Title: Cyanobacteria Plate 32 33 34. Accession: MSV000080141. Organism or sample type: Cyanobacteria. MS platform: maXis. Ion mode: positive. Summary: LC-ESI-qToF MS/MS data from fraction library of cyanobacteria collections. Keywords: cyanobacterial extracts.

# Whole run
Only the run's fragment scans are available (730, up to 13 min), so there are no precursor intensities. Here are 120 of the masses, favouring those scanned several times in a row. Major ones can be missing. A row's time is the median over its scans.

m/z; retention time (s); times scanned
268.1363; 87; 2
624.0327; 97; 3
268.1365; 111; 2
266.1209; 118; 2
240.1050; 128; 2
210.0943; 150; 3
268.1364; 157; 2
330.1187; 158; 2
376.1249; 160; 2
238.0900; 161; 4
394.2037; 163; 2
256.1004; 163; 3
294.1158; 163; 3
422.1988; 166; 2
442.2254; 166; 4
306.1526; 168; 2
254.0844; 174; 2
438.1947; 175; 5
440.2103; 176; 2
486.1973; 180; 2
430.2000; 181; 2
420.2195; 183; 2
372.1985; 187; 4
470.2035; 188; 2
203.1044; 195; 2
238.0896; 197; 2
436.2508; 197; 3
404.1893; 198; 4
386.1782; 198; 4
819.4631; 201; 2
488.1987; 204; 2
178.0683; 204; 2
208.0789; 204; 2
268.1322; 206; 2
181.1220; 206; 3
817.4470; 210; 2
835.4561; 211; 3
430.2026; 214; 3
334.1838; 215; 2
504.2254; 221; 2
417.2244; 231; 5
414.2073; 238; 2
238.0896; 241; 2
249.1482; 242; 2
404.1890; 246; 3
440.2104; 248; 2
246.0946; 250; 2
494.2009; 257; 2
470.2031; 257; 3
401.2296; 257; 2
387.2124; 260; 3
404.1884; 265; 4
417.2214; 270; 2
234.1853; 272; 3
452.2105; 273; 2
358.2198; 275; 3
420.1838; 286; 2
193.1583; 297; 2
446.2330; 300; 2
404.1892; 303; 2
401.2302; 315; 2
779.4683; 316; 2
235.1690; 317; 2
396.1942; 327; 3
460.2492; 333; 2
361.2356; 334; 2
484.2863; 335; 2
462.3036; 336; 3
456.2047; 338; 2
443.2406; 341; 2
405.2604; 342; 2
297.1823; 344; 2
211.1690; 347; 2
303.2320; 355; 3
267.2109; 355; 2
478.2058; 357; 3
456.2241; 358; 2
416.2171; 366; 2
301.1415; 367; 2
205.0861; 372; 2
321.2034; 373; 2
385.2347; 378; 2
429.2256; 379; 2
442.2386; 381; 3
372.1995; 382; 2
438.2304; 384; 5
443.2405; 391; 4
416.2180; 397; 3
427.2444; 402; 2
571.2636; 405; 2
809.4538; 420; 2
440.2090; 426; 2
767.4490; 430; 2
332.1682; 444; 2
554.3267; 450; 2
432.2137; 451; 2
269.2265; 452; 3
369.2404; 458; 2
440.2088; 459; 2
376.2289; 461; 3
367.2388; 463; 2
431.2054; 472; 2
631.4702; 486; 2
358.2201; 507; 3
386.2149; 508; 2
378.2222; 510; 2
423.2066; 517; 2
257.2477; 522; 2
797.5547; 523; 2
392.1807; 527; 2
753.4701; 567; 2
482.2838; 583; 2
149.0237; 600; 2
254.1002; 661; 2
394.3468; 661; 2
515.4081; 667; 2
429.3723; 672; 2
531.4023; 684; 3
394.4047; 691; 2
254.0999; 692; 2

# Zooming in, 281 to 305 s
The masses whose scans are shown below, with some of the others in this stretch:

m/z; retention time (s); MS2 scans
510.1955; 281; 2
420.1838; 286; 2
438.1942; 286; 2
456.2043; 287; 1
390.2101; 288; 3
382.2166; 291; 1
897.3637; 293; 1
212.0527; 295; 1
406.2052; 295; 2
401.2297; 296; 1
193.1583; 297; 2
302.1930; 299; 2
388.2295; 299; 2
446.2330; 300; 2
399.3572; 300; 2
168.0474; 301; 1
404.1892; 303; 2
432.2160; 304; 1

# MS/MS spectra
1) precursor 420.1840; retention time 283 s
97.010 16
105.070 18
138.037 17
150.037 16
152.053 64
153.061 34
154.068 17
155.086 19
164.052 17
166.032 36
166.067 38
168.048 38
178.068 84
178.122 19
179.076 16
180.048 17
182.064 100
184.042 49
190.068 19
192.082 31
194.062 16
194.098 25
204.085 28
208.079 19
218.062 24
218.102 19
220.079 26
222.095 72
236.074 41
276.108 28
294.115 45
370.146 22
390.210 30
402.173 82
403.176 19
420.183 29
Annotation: Neutral losses: H2O to 402.173. Candidate ion formulas, none certain: C22H30NO5S+ 0.82. Top candidate: [M+H]+ of C22H29NO5S. If C22H30NO5S+: assigned ions: 402.173 C22H28NO4S+, 370.146 C21H24NO3S+, 294.115 C15H20NO3S+, 236.074 C12H14NO2S+, 222.095 C12H16NOS+, 220.079 C12H14NOS+, 218.102 C9H16NO5+, 218.062 C12H12NOS+, 208.079 C11H14NOS+, 204.085 C12H14NS+, 190.068 C11H12NS+, 184.042 C8H10NO2S+, 182.064 C9H12NOS+, 180.048 C9H10NOS+, 178.122 C11H16NO+, 178.068 C10H12NS+, 166.032 C8H8NOS+, 164.052 C9H10NS+, 155.086 C12H11+, 154.068 C8H12NS+, 150.037 C8H8NS+, 138.037 C7H8NS+, 105.070 C8H9+, 97.010 C5H5S+. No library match.

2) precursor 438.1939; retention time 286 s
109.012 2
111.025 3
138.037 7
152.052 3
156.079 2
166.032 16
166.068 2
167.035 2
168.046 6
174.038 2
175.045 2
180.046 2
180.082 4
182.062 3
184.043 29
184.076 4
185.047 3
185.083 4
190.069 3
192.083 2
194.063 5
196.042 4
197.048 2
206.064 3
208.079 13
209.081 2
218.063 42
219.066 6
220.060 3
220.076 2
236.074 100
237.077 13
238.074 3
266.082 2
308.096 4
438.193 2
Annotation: Candidate ion formulas, none certain: C22H32NO6S+ 0.35. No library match.

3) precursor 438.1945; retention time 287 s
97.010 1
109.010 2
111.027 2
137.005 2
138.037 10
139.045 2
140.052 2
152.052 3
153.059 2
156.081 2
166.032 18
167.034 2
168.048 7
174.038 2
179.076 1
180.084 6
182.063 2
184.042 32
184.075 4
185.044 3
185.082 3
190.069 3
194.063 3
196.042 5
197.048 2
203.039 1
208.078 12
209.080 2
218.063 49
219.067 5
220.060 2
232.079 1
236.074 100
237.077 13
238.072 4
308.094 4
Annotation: Candidate ion formulas, none certain: C22H32NO6S+ 0.46. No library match.

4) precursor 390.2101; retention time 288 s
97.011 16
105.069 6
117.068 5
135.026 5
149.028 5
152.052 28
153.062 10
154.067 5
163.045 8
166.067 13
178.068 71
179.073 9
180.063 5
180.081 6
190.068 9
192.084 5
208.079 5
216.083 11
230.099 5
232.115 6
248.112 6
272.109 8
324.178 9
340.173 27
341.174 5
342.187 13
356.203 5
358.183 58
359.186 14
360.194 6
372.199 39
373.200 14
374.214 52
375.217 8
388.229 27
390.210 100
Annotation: C22H32NO3S+; most likely C22H31NO3S as [M+H]+. No structure assigned. (p = 0.71).
Peaks: 390.210: C22H32NO3S+ (precursor); 372.199: C22H30NO2S+ (loss of H2O); 358.183: C21H28NO2S+ (loss of CH4O); 342.187: C21H28NOS+ (loss of CH4O2); 340.173: C21H26NOS+; 324.178: C21H26NS+; 272.109: C16H18NOS+; 248.112: C14H18NOS+; 232.115: C14H18NS+; 230.099: C14H16NS+; 216.083: C13H14NS+; 208.079: C11H14NOS+; 192.084: C11H14NS+; 190.068: C11H12NS+; 178.068: C10H12NS+; 163.045: C9H9NS+•; 135.026: C8H7S+; 105.069: C8H9+; 97.011: C5H5S+

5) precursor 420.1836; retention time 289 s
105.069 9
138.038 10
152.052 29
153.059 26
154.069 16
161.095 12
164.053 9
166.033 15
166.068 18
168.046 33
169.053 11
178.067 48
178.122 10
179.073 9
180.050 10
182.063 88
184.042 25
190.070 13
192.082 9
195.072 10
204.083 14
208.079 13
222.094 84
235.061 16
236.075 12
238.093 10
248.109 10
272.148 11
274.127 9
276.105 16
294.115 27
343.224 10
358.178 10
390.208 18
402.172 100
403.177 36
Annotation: Neutral losses: H2O to 402.172. By mass alone: 105.069 C8H9+. Candidate ion formulas, none certain: C20H31NNaO5S+ 0.10. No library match.

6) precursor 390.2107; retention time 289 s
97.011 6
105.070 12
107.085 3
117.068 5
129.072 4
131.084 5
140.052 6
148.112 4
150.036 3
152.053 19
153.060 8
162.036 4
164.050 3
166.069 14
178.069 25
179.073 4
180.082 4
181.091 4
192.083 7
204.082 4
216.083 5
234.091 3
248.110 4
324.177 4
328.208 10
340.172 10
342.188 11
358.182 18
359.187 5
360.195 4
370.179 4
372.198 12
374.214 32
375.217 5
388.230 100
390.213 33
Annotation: Ion formula C22H32NO3S+; adduct and structure open.

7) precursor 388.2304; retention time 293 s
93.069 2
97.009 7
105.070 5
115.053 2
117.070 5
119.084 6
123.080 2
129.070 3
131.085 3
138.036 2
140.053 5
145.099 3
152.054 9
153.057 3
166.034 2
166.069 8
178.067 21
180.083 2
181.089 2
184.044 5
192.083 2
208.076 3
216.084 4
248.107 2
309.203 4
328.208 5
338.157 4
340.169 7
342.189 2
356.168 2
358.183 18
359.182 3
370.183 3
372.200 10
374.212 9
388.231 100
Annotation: Neutral losses: C2H6O to 342.189, C2H4O2 to 328.208. By mass alone: 131.085 C10H11+, 129.070 C10H9+, 117.070 C9H9+, 105.070 C8H9+. Candidate ion formulas, none certain: C23H34NO2S+ 0.22. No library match.

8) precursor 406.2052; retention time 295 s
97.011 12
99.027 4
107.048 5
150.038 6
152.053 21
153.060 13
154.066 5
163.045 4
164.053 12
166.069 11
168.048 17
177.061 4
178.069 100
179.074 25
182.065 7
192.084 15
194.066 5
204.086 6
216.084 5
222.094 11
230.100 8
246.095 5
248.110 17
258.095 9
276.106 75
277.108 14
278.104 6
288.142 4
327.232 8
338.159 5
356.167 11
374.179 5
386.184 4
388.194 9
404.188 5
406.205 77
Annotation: Candidate ion formulas, none certain: C22H32NO4S+ 0.59. Top candidate: [M+H]+ of C22H31NO4S. If C22H32NO4S+: fragments: 388.194 C22H30NO3S+, 374.179 C21H28NO3S+, 356.167 C21H26NO2S+, 338.159 C21H24NOS+, 327.232 C22H31O2+, 276.106 C15H18NO2S+, 258.095 C15H16NOS+, 248.110 C14H18NOS+, 246.095 C14H16NOS+, 230.100 C14H16NS+, 222.094 C12H16NOS+, 216.084 C13H14NS+, 192.084 C11H14NS+, 178.069 C10H12NS+, 164.053 C9H10NS+, 154.066 C11H8N+, 99.027 C5H7S+, 97.011 C5H5S+. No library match.

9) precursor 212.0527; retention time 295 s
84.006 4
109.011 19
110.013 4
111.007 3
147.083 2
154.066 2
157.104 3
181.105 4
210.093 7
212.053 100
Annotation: Ion formula probably C13H10NS+.

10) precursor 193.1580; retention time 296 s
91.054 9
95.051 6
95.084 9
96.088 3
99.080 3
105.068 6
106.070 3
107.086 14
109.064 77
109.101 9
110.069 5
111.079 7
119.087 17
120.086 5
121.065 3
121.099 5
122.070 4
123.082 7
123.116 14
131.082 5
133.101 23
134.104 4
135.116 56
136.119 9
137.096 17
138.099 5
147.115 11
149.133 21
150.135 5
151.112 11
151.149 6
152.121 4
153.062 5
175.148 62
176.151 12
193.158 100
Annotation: Ion formula C13H21O+; adduct and structure open. (p = 1.00).
Peaks: 193.158: C13H21O+ (precursor); 175.148: C13H19+ (loss of H2O); 151.112: C10H15O+ (loss of C3H6); 149.133: C11H17+ (loss of C2H4O); 137.096: C9H13O+ (loss of C4H8); 133.101: C10H13+ (loss of C3H8O); 123.116: C9H15+ (loss of C4H6O); 121.065: C8H9O+ (loss of C5H12); 109.101: C8H13+ (loss of C5H8O); 109.064: C7H9O+ (loss of C6H12); 107.086: C8H11+ (loss of C5H10O); 95.084: C7H11+ (loss of C6H10O); 91.054: C7H7+
Structure candidates for C13H20O [M+H]+, most likely first: Ionone, CC(=O)C=CC1C(C)=CCCC1(C)C, p=0.39; pseudoionone, CC(=O)C=CC=C(C)CCC=C(C)C, p=0.10; 7-methyl-4-propan-2-yl-1,3,3a,4,5,7a-hexahydroinden-2-one, CC1=CCC(C(C)C)C2CC(=O)CC12, p=0.04; none of these, p=0.47

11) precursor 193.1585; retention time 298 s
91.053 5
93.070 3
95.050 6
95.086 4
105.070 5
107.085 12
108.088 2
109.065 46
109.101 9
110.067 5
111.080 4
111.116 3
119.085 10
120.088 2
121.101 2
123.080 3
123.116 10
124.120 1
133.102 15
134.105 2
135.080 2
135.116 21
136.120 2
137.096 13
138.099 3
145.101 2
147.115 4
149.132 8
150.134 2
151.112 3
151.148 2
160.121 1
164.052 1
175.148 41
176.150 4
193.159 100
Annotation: Ion formula C13H21O+; adduct and structure open. (p = 1.00).
Peaks: 193.159: C13H21O+ (precursor); 175.148: C13H19+ (loss of H2O); 151.112: C10H15O+ (loss of C3H6); 149.132: C11H17+ (loss of C2H4O); 145.101: C11H13+; 137.096: C9H13O+ (loss of C4H8); 135.116: C10H15+ (loss of C3H6O); 133.102: C10H13+ (loss of C3H8O); 123.116: C9H15+ (loss of C4H6O); 123.080: C8H11O+ (loss of C5H10); 119.085: C9H11+ (loss of C4H10O); 111.116: C8H15+ (loss of C5H6O); 111.080: C7H11O+ (loss of C6H10); 109.101: C8H13+ (loss of C5H8O); 109.065: C7H9O+ (loss of C6H12); 107.085: C8H11+ (loss of C5H10O); 105.070: C8H9+ (loss of C5H12O); 95.086: C7H11+ (loss of C6H10O); 95.050: C6H7O+ (loss of C7H14); 93.070: C7H9+; 91.053: C7H7+
Structure candidates for C13H20O [M+H]+, most likely first: Ionone, CC(=O)C=CC1C(C)=CCCC1(C)C, p=0.39; pseudoionone, CC(=O)C=CC=C(C)CCC=C(C)C, p=0.10; 7-methyl-4-propan-2-yl-1,3,3a,4,5,7a-hexahydroinden-2-one, CC1=CCC(C(C)C)C2CC(=O)CC12, p=0.04; none of these, p=0.47

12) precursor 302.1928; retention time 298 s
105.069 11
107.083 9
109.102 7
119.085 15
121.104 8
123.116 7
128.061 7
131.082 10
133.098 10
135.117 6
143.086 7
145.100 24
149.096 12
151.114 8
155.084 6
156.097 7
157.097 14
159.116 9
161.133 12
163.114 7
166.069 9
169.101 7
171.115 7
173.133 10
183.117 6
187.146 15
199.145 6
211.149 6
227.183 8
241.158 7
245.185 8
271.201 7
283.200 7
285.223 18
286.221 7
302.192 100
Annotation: By mass alone: 173.133 C13H17+, 169.101 C13H13+, 161.133 C12H17+, 143.086 C11H11+, 135.117 C10H15+, 123.116 C9H15+, 119.085 C9H11+, 109.102 C8H13+. No formula scored well. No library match.

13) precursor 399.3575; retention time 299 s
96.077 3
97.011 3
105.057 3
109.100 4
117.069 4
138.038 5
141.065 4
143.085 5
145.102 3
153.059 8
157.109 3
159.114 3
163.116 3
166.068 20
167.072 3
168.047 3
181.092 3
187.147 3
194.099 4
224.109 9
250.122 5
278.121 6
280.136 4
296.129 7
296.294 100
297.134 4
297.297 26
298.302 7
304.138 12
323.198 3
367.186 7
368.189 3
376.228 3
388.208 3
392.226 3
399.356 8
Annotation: C23H47N2O3+; most likely C23H46N2O3 as [M+H]+. No structure assigned. (p = 0.90). Likely class: Carboxylic acids and derivatives.
Peaks: 399.356: C23H47N2O3+ (precursor); 296.294: C19H38NO+; 143.085: C11H11+; 141.065: C6H9N2O2+; 117.069: C9H9+
Structure candidates for C23H46N2O3 [M+H]+, most likely first: pendecamaine, CCCCCCCCCCCCCCCC(=O)NCCC[N+](C)(C)CC(=O)[O-], p=0.50; none of these, p=0.50

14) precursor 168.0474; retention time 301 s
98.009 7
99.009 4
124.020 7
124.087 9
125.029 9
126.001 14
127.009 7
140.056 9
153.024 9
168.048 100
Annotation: Ion formula probably C8H10NOS+. The call may need more than this one scan. (p = 0.75).
Peaks: 153.024: C7H7NOS+•; 127.009: C5H5NOS+•; 126.001: C5H4NOS+ (loss of C3H6); 125.029: C6H7NS+•
Structure candidates for C8H9NOS [M+H]+, most likely first: 2-(2-methylcyclopropyl)-1,3-thiazole-5-carbaldehyde, CC1CC1c1ncc(C=O)s1, p=0.11; 2-(2-methylcyclopropyl)-1,3-thiazole-4-carbaldehyde, CC1CC1c1nc(C=O)cs1, p=0.03; none of these, p=0.86

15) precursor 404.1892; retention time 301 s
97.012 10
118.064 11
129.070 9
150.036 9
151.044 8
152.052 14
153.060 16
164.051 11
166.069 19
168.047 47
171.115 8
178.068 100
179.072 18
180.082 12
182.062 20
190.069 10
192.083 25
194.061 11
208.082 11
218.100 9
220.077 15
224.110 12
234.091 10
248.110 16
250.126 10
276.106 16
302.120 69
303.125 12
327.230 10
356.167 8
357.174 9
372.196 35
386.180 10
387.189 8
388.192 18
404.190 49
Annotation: Ion formula probably C22H30NO4S+. (p = 0.56).
Peaks: 404.190: C22H30NO4S+ (precursor); 386.180: C22H28NO3S+ (loss of H2O); 356.167: C21H26NO2S+ (loss of CH4O2); 302.120: C17H20NO2S+; 276.106: C15H18NO2S+; 250.126: C14H20NOS+; 248.110: C14H18NOS+; 224.110: C12H18NOS+; 220.077: C15H10NO+; 218.100: C13H16NS+; 192.083: C11H14NS+; 190.069: C11H12NS+; 182.062: C9H12NOS+; 178.068: C10H12NS+; 150.036: C8H8NS+; 129.070: C10H9+; 118.064: C8H8N+

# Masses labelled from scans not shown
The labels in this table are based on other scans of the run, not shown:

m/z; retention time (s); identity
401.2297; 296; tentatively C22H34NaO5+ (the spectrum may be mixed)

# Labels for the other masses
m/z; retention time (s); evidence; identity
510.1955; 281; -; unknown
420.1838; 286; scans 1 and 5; unknown
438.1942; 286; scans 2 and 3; unknown
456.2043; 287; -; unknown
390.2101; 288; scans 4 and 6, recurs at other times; probably C22H31NO3S [M+H]+ (perhaps background, or a peak's tail)
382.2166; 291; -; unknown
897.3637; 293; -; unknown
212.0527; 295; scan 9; tentatively C13H10NS+
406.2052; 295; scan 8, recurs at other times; unknown (perhaps background, or a peak's tail)
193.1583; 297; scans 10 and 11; C13H21O+
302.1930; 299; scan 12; unknown
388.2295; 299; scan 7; unknown
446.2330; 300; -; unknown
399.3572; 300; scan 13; probably C23H46N2O3 [M+H]+
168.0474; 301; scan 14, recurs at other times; tentatively C8H10NOS+ (perhaps background, or a peak's tail)
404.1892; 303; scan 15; tentatively C22H30NO4S+
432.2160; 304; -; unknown